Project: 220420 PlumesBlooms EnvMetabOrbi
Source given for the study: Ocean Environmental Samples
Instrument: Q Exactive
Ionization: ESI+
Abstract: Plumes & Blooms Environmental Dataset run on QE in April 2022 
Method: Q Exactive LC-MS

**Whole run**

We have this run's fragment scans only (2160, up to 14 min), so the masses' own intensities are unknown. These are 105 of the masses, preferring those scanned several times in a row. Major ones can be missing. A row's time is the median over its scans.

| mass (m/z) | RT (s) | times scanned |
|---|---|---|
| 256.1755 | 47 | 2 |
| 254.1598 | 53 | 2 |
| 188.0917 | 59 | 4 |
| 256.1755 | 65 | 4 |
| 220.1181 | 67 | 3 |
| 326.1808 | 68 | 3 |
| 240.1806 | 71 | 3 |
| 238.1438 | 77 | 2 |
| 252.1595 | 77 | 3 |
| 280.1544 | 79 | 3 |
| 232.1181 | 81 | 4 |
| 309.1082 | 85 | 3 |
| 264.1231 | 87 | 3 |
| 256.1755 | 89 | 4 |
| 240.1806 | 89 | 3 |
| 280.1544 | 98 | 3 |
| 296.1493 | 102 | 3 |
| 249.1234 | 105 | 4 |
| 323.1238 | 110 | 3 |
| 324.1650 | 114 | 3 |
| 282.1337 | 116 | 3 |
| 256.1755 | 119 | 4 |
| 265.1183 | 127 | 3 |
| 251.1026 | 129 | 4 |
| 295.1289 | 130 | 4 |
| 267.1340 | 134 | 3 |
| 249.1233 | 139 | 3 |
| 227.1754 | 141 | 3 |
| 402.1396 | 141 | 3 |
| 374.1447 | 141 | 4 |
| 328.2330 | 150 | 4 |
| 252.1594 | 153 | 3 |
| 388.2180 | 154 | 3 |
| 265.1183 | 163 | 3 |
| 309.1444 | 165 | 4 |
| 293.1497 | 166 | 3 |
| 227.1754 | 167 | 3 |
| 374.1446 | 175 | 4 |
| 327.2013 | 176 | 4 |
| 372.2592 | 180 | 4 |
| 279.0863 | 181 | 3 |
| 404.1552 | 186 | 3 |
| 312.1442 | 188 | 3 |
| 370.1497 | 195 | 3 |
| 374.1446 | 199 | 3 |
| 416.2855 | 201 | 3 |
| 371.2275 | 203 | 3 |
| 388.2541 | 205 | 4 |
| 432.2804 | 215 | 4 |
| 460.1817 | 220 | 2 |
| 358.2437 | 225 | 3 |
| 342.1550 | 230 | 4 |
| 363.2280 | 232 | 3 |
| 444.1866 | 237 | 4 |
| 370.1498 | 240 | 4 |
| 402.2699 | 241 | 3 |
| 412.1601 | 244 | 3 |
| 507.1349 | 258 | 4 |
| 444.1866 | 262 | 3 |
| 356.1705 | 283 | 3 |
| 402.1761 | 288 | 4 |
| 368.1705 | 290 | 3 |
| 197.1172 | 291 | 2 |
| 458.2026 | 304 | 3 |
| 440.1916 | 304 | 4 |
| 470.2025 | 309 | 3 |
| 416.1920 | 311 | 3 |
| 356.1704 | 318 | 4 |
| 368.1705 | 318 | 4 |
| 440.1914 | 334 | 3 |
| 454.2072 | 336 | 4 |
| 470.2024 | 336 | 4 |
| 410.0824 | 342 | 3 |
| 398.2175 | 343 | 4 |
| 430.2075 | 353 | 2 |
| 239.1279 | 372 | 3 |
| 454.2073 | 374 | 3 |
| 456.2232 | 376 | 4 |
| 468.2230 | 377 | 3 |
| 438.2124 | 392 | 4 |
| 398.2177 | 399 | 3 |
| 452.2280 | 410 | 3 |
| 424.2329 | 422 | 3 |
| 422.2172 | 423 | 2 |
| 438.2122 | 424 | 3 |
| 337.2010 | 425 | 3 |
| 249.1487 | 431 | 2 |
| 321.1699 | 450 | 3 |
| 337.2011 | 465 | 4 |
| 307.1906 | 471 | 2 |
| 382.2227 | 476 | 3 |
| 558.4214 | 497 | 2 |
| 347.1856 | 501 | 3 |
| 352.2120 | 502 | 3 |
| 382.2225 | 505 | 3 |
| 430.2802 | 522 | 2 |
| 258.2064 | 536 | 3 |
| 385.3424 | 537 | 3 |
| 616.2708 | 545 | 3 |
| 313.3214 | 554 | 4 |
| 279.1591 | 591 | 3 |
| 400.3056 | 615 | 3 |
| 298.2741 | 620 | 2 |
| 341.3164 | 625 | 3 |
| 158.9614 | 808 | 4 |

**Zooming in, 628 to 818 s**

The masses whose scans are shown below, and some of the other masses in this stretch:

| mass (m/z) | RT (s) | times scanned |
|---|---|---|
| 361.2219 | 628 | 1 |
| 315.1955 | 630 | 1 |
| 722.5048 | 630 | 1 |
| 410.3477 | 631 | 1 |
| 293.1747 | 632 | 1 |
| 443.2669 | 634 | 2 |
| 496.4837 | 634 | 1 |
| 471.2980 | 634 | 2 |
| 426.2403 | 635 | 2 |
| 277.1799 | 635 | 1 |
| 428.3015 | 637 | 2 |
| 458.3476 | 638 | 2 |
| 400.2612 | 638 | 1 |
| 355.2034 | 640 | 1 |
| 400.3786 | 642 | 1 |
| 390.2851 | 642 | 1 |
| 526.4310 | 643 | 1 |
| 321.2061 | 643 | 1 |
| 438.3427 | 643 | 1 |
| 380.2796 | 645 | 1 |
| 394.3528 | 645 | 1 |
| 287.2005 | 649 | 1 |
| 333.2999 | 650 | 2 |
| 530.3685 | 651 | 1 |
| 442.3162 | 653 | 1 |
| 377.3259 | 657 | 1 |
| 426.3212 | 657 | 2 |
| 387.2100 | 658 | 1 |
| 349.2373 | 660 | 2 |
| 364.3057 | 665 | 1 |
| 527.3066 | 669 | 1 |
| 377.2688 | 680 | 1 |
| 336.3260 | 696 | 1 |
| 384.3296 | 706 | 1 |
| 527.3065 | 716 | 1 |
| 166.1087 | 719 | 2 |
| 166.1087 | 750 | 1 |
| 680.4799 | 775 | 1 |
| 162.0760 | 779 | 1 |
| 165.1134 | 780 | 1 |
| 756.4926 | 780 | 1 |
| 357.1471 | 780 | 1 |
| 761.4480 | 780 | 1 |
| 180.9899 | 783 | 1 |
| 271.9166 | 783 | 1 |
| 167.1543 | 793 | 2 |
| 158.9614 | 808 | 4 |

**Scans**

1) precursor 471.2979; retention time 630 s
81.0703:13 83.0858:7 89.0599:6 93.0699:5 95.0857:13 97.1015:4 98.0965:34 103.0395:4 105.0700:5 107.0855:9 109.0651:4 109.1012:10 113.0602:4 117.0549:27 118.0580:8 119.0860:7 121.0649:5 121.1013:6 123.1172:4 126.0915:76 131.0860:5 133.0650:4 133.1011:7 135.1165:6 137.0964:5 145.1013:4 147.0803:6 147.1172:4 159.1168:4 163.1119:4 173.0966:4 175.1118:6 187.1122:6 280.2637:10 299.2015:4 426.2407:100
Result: Formula C23H39FN4O5 ([M+H]+), rings plus double bonds: 6. No structure assigned.
Peak formulas, by exact mass:
426.2407 = C21H33FN3O5+ (loss of C2H7N)
280.2637 = C18H34NO+
175.1118 = C12H15O+
147.0803 = C10H11O+
135.1165 = C10H15+
133.1011 = C10H13+
133.0650 = C9H9O+
126.0915 = C7H12NO+
123.1172 = C9H15+
121.1013 = C9H13+
121.0649 = C8H9O+
117.0549 = C5H9O3+
109.1012 = C8H13+
107.0855 = C8H11+
105.0700 = C8H9+
103.0395 = C4H7O3+
98.0965 = C6H12N+
97.1015 = C7H13+
95.0857 = C7H11+
93.0699 = C7H9+
83.0858 = C6H11+
81.0703 = C6H9+

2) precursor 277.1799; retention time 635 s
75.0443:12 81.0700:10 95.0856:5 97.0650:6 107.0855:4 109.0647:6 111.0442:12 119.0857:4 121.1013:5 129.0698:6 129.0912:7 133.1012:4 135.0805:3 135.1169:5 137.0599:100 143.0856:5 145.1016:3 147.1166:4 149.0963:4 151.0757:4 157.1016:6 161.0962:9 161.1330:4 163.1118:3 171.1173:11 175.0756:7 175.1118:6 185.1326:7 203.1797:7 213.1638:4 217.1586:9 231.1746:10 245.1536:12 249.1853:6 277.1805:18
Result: Ion formula C17H25O3+; adduct and structure open. This scan alone may not settle the call. Confidence 0.98.
Peak formulas, by exact mass:
277.1805 = C17H25O3+ (precursor)
249.1853 = C16H25O2+ (loss of CO)
245.1536 = C16H21O2+ (loss of CH4O)
231.1746 = C16H23O+ (loss of CH2O2)
217.1586 = C15H21O+ (loss of C2H4O2)
203.1797 = C15H23+ (loss of C2H2O3)
185.1326 = C14H17+ (loss of C3H8O3)
175.1118 = C12H15O+
175.0756 = C11H11O2+
171.1173 = C13H15+
161.0962 = C11H13O+
157.1016 = C12H13+
149.0963 = C10H13O+
147.1166 = C11H15+
143.0856 = C11H11+
137.0599 = C8H9O2+
135.1169 = C10H15+
133.1012 = C10H13+
129.0912 = C7H13O2+
129.0698 = C10H9+
121.1013 = C9H13+
111.0442 = C6H7O2+
109.0647 = C7H9O+
97.0650 = C6H9O+
95.0856 = C7H11+
81.0700 = C6H9+
75.0443 = C3H7O2+

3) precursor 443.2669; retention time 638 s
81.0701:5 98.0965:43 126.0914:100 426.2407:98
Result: Mass differences fit NH3 to 426.2407. Formula candidates: C27H36N2NaO2+, score 0.59. If right, neutral C27H36N2O2, [M+Na]+. If C27H36N2NaO2+: fragments: 426.2407 C27H33NNaO2+, 126.0914 C7H12NO+, 98.0965 C6H12N+, 81.0701 C6H9+. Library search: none.

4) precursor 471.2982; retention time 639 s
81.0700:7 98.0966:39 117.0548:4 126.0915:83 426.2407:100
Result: Mass differences fit C2H7N to 426.2407. Low-mass fragments fit 126.0915 C7H12NO+, 98.0966 C6H12N+, 81.0700 C6H9+. Formula candidates: C29H40N2NaO2+, score 0.12; C25H44ClN2O4+, score 0.09. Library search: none.

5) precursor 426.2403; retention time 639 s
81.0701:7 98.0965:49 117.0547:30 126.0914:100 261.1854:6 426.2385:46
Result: Formula candidates: C22H37NO5P+, score 0.72. If C22H37NO5P+: assigned ions: 261.1854 C17H25O2+, 126.0914 C7H12NO+, 98.0965 C6H12N+, 81.0701 C6H9+. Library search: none.

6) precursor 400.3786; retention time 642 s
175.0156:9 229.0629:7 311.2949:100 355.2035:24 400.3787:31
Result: Best ion formula, uncertain: C24H50NO3+. Confidence 0.75.
Peak formulas, by exact mass:
400.3787 = C24H50NO3+ (precursor)
311.2949 = C20H39O2+ (loss of C4H11NO)
Structure candidates for C24H50NO3 [M]+, most likely first:
2-hydroxyethyl-dimethyl-(2-octadecanoyloxyethyl)azanium, CCCCCCCCCCCCCCCCCC(=O)OCC[N+](C)(C)CCO (0.11)
something else (0.89)

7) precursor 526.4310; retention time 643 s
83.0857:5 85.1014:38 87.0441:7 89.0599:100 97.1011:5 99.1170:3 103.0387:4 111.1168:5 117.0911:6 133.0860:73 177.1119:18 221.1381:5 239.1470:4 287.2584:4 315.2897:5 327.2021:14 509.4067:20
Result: Likely formula C27H56O8 ([M+NH4]+, ion C27H60NO8+). Confidence 0.95. Likely class: Organooxygen compounds.
Peak formulas, by exact mass:
509.4067 = C27H57O8+ (loss of NH3)
327.2021 = C14H31O8+
117.0911 = C6H13O2+
111.1168 = C8H15+
103.0387 = C4H7O3+
97.1011 = C7H13+
87.0441 = C4H7O2+
85.1014 = C6H13+
83.0857 = C6H11+
Structure candidates for C27H56O8 [M+NH4]+, most likely first:
CCCCCCCCCCCCCOCCOCCOCCOCCOCCOCCOCCO (0.19)
CCCCCCCCCCCC(C)OCCOCCOCCOCCOCCOCCOCCO (in silico) (0.10)
something else (0.71)

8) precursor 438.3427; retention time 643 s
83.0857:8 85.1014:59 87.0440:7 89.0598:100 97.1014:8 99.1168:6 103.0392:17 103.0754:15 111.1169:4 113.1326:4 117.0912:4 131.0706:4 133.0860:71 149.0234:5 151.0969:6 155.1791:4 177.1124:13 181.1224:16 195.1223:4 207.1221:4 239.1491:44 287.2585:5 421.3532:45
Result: Likely formula C22H44O7 ([M+NH4]+, ion C22H48NO7+). Confidence 0.92.
Peak formulas, by exact mass:
287.2585 = C17H35O3+
239.1491 = C10H23O6+
195.1223 = C8H19O5+
181.1224 = C11H17O2+
177.1124 = C8H17O4+
151.0969 = C6H15O4+
133.0860 = C6H13O3+
111.1169 = C8H15+
103.0754 = C5H11O2+
103.0392 = C4H7O3+
99.1168 = C7H15+
97.1014 = C7H13+
89.0598 = C4H9O2+
87.0440 = C4H7O2+
85.1014 = C6H13+
83.0857 = C6H11+

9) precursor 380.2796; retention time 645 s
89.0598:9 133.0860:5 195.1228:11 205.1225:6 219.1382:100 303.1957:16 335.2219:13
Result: Ion formula C22H38NO4+; adduct and structure open. Confidence 0.98.
Peak formulas, by exact mass:
335.2219 = C20H31O4+ (loss of C2H7N)
303.1957 = C19H27O3+
219.1382 = C14H19O2+
205.1225 = C13H17O2+

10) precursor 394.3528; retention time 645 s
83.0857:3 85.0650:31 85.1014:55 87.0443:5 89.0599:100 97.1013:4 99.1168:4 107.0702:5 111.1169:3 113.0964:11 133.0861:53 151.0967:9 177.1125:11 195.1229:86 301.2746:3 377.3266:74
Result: Likely formula C21H44O5 ([M+NH4]+, ion C21H48NO5+). Confidence 0.98. Likely class: Organooxygen compounds.
Peak formulas, by exact mass:
377.3266 = C21H45O5+ (loss of NH3)
195.1229 = C8H19O5+
151.0967 = C6H15O4+
113.0964 = C7H13O+
107.0702 = C4H11O3+
99.1168 = C7H15+
97.1013 = C7H13+
87.0443 = C4H7O2+
85.1014 = C6H13+
85.0650 = C5H9O+
Structure candidates for C21H44O5 [M+NH4]+, most likely first:
2-[2-[2-(2-tridecoxyethoxy)ethoxy]ethoxy]ethanol, CCCCCCCCCCCCCOCCOCCOCCOCCO (0.39)
2-[2-[2-[2-(11-methyldodecoxy)ethoxy]ethoxy]ethoxy]ethanol, CC(C)CCCCCCCCCCOCCOCCOCCOCCO (0.11)
CCCCCCCCCC(C)CCOCCOCCOCCOCCO (in silico) (0.03)
something else (0.47)

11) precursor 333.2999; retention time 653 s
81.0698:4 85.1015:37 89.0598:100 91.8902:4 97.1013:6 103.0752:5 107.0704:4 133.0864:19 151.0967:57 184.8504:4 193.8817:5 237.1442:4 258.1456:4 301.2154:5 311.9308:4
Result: Tentatively 2-[2-(2-tridecoxyethoxy)ethoxy]ethanol, CCCCCCCCCCCCCOCCOCCOCCO or a related isomer (C19H40O4, [M+H]+). Confidence 0.60. Likely class: Organooxygen compounds.
Peak formulas, by exact mass:
151.0967 = C6H15O4+
107.0704 = C4H11O3+
103.0752 = C5H11O2+
97.1013 = C7H13+
85.1015 = C6H13+
81.0698 = C6H9+

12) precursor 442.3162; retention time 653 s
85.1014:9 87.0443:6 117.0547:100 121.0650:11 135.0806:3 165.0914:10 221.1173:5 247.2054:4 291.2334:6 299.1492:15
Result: Likely formula C24H40O6 ([M+NH4]+, ion C24H44NO6+). Confidence 0.98. Likely class: Phenol ethers.
Peak formulas, by exact mass:
299.1492 = C15H23O6+
221.1173 = C13H17O3+
165.0914 = C10H13O2+
121.0650 = C8H9O+
117.0547 = C5H9O3+
87.0443 = C4H7O2+
85.1014 = C6H13+
Structure candidates for C24H40O6 [M+NH4]+, most likely first:
CCCCCCCCCc1ccc(OCCOCCOCCOCC(=O)OC)cc1 (0.43)
CCCCCCC(C)(C)c1ccc(OCCOCCOCCOCC(=O)OC)cc1 (in silico) (0.04)
something else (0.53)

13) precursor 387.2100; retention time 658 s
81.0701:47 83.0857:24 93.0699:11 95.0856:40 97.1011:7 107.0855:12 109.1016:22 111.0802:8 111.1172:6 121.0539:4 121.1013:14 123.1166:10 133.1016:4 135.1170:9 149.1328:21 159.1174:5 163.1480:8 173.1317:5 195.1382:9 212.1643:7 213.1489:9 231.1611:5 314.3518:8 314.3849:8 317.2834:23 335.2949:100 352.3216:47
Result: Low-mass fragments fit 163.1480 C12H19+, 149.1328 C11H17+, 135.1170 C10H15+, 123.1166 C9H15+, 121.1013 C9H13+, 111.1172 C8H15+, 111.0802 C7H11O+, 109.1016 C8H13+, 107.0855 C8H11+, 97.1011 C7H13+, 95.0856 C7H11+, 93.0699 C7H9+, 83.0857 C6H11+, 81.0701 C6H9+. No confident formula. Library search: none.

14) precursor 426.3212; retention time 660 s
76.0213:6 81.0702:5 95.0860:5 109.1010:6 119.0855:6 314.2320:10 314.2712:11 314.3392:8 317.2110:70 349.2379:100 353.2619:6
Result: Likely formula C24H40O5 ([M+NH4]+, ion C24H44NO5+). Confidence 0.76.
Peak formulas, by exact mass:
349.2379 = C21H33O4+
314.2320 = C17H32NO4+
119.0855 = C9H11+
109.1010 = C8H13+
95.0860 = C7H11+
81.0702 = C6H9+

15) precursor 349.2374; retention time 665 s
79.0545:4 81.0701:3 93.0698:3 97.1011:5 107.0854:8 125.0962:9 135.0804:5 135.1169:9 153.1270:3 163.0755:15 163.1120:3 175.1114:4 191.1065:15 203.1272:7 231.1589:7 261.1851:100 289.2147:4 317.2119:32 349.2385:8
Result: Likely formula C21H32O4 ([M+H]+, ion C21H33O4+). Confidence 0.89.
Peak formulas, by exact mass:
349.2385 = C21H33O4+ (precursor)
317.2119 = C20H29O3+ (loss of CH4O)
261.1851 = C17H25O2+ (loss of C4H8O2)
231.1589 = C12H23O4+
203.1272 = C10H19O4+
191.1065 = C12H15O2+
175.1114 = C12H15O+
163.0755 = C10H11O2+
135.1169 = C10H15+
135.0804 = C9H11O+
125.0962 = C8H13O+
107.0854 = C8H11+
97.1011 = C7H13+

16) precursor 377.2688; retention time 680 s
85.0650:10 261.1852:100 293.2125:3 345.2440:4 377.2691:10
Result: Ion formula C23H37O4+; adduct and structure open. Confidence 0.99.
Peak formulas, by exact mass:
377.2691 = C23H37O4+ (precursor)
261.1852 = C17H25O2+
85.0650 = C5H9O+

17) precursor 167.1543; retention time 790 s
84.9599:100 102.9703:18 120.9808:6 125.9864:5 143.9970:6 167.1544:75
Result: Best ion formula, uncertain: C10H19N2+. This spectrum alone may not be enough to confirm it. Much of the strong signal is not assigned to this ion.

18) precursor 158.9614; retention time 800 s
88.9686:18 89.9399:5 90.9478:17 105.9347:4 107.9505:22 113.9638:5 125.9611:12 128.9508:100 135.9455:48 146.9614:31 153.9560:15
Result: Reads as salt cluster ion. Confidence 0.80.

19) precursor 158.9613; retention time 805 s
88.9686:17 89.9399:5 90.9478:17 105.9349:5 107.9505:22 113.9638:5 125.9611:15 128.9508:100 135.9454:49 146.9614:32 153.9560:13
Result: Reads as salt cluster ion. Confidence 0.80.

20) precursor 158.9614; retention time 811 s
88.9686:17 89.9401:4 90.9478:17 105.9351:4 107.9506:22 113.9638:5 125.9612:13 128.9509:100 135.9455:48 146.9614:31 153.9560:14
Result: Reads as salt cluster ion. Confidence 0.80.

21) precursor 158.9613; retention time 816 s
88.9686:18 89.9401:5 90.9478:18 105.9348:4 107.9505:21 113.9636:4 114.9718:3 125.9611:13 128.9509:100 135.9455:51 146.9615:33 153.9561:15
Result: Reads as salt cluster ion. Confidence 0.80.

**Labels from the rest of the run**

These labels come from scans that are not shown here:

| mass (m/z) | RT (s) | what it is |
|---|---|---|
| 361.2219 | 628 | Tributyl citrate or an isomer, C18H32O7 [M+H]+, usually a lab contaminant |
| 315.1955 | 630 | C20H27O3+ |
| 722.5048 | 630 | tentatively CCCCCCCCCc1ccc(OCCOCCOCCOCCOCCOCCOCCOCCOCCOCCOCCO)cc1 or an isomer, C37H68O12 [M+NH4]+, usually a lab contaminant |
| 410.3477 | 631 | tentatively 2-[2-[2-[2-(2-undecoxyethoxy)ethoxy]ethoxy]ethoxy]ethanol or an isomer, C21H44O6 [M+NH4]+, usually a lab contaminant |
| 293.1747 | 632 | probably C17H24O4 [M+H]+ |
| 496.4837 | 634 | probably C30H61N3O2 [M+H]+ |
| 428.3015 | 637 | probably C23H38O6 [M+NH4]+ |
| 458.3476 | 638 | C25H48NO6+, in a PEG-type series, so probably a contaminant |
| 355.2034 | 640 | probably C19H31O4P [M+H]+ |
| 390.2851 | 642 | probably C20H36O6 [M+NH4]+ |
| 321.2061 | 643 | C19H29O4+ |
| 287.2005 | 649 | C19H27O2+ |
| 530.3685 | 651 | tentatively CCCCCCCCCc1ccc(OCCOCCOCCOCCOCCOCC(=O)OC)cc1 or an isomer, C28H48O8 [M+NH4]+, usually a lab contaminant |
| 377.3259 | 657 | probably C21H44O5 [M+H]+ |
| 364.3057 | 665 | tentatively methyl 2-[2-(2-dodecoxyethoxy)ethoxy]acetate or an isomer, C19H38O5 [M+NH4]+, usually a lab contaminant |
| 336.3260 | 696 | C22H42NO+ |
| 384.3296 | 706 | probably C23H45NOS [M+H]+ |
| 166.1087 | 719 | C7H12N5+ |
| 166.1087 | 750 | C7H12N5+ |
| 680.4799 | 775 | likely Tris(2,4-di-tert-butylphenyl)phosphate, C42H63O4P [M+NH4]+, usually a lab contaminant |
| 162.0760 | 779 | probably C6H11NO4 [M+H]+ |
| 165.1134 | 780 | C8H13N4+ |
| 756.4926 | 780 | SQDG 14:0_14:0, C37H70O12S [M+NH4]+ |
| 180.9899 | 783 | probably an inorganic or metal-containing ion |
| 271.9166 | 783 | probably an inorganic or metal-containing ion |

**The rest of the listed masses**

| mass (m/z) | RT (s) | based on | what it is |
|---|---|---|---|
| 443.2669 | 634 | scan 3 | unknown |
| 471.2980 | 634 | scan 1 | probably C23H39FN4O5 [M+H]+ |
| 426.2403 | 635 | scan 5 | unknown |
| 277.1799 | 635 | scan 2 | probably C17H25O3+ |
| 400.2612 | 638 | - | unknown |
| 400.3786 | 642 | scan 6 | tentatively C24H50NO3+ |
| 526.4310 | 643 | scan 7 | probably C27H56O8 [M+NH4]+ |
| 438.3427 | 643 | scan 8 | probably C22H44O7 [M+NH4]+ |
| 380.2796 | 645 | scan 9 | C22H38NO4+ |
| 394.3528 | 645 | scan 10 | probably C21H44O5 [M+NH4]+ |
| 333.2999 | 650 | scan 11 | tentatively 2-[2-(2-tridecoxyethoxy)ethoxy]ethanol or an isomer, C19H40O4 [M+H]+, usually a lab contaminant |
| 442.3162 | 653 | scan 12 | probably C24H40O6 [M+NH4]+ |
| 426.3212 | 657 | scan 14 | probably C24H40O5 [M+NH4]+ |
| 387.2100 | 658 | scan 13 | unknown |
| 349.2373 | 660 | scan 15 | probably C21H32O4 [M+H]+ |
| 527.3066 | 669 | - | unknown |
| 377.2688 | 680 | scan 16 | C23H37O4+ |
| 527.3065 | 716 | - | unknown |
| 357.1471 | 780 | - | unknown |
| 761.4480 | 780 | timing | probably [M+Na]+ of the molecule that gives 756.4926 (SQDG 14:0_14:0) |
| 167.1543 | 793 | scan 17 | tentatively C10H19N2+ (the spectrum may be mixed) |
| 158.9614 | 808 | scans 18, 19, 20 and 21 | probably a salt cluster ion |

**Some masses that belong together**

- At 780 s, 2 masses probably come from one molecule, SQDG 14:0_14:0 (C37H70O12S): 756.4926 [M+NH4]+ and 761.4480 [M+Na]+.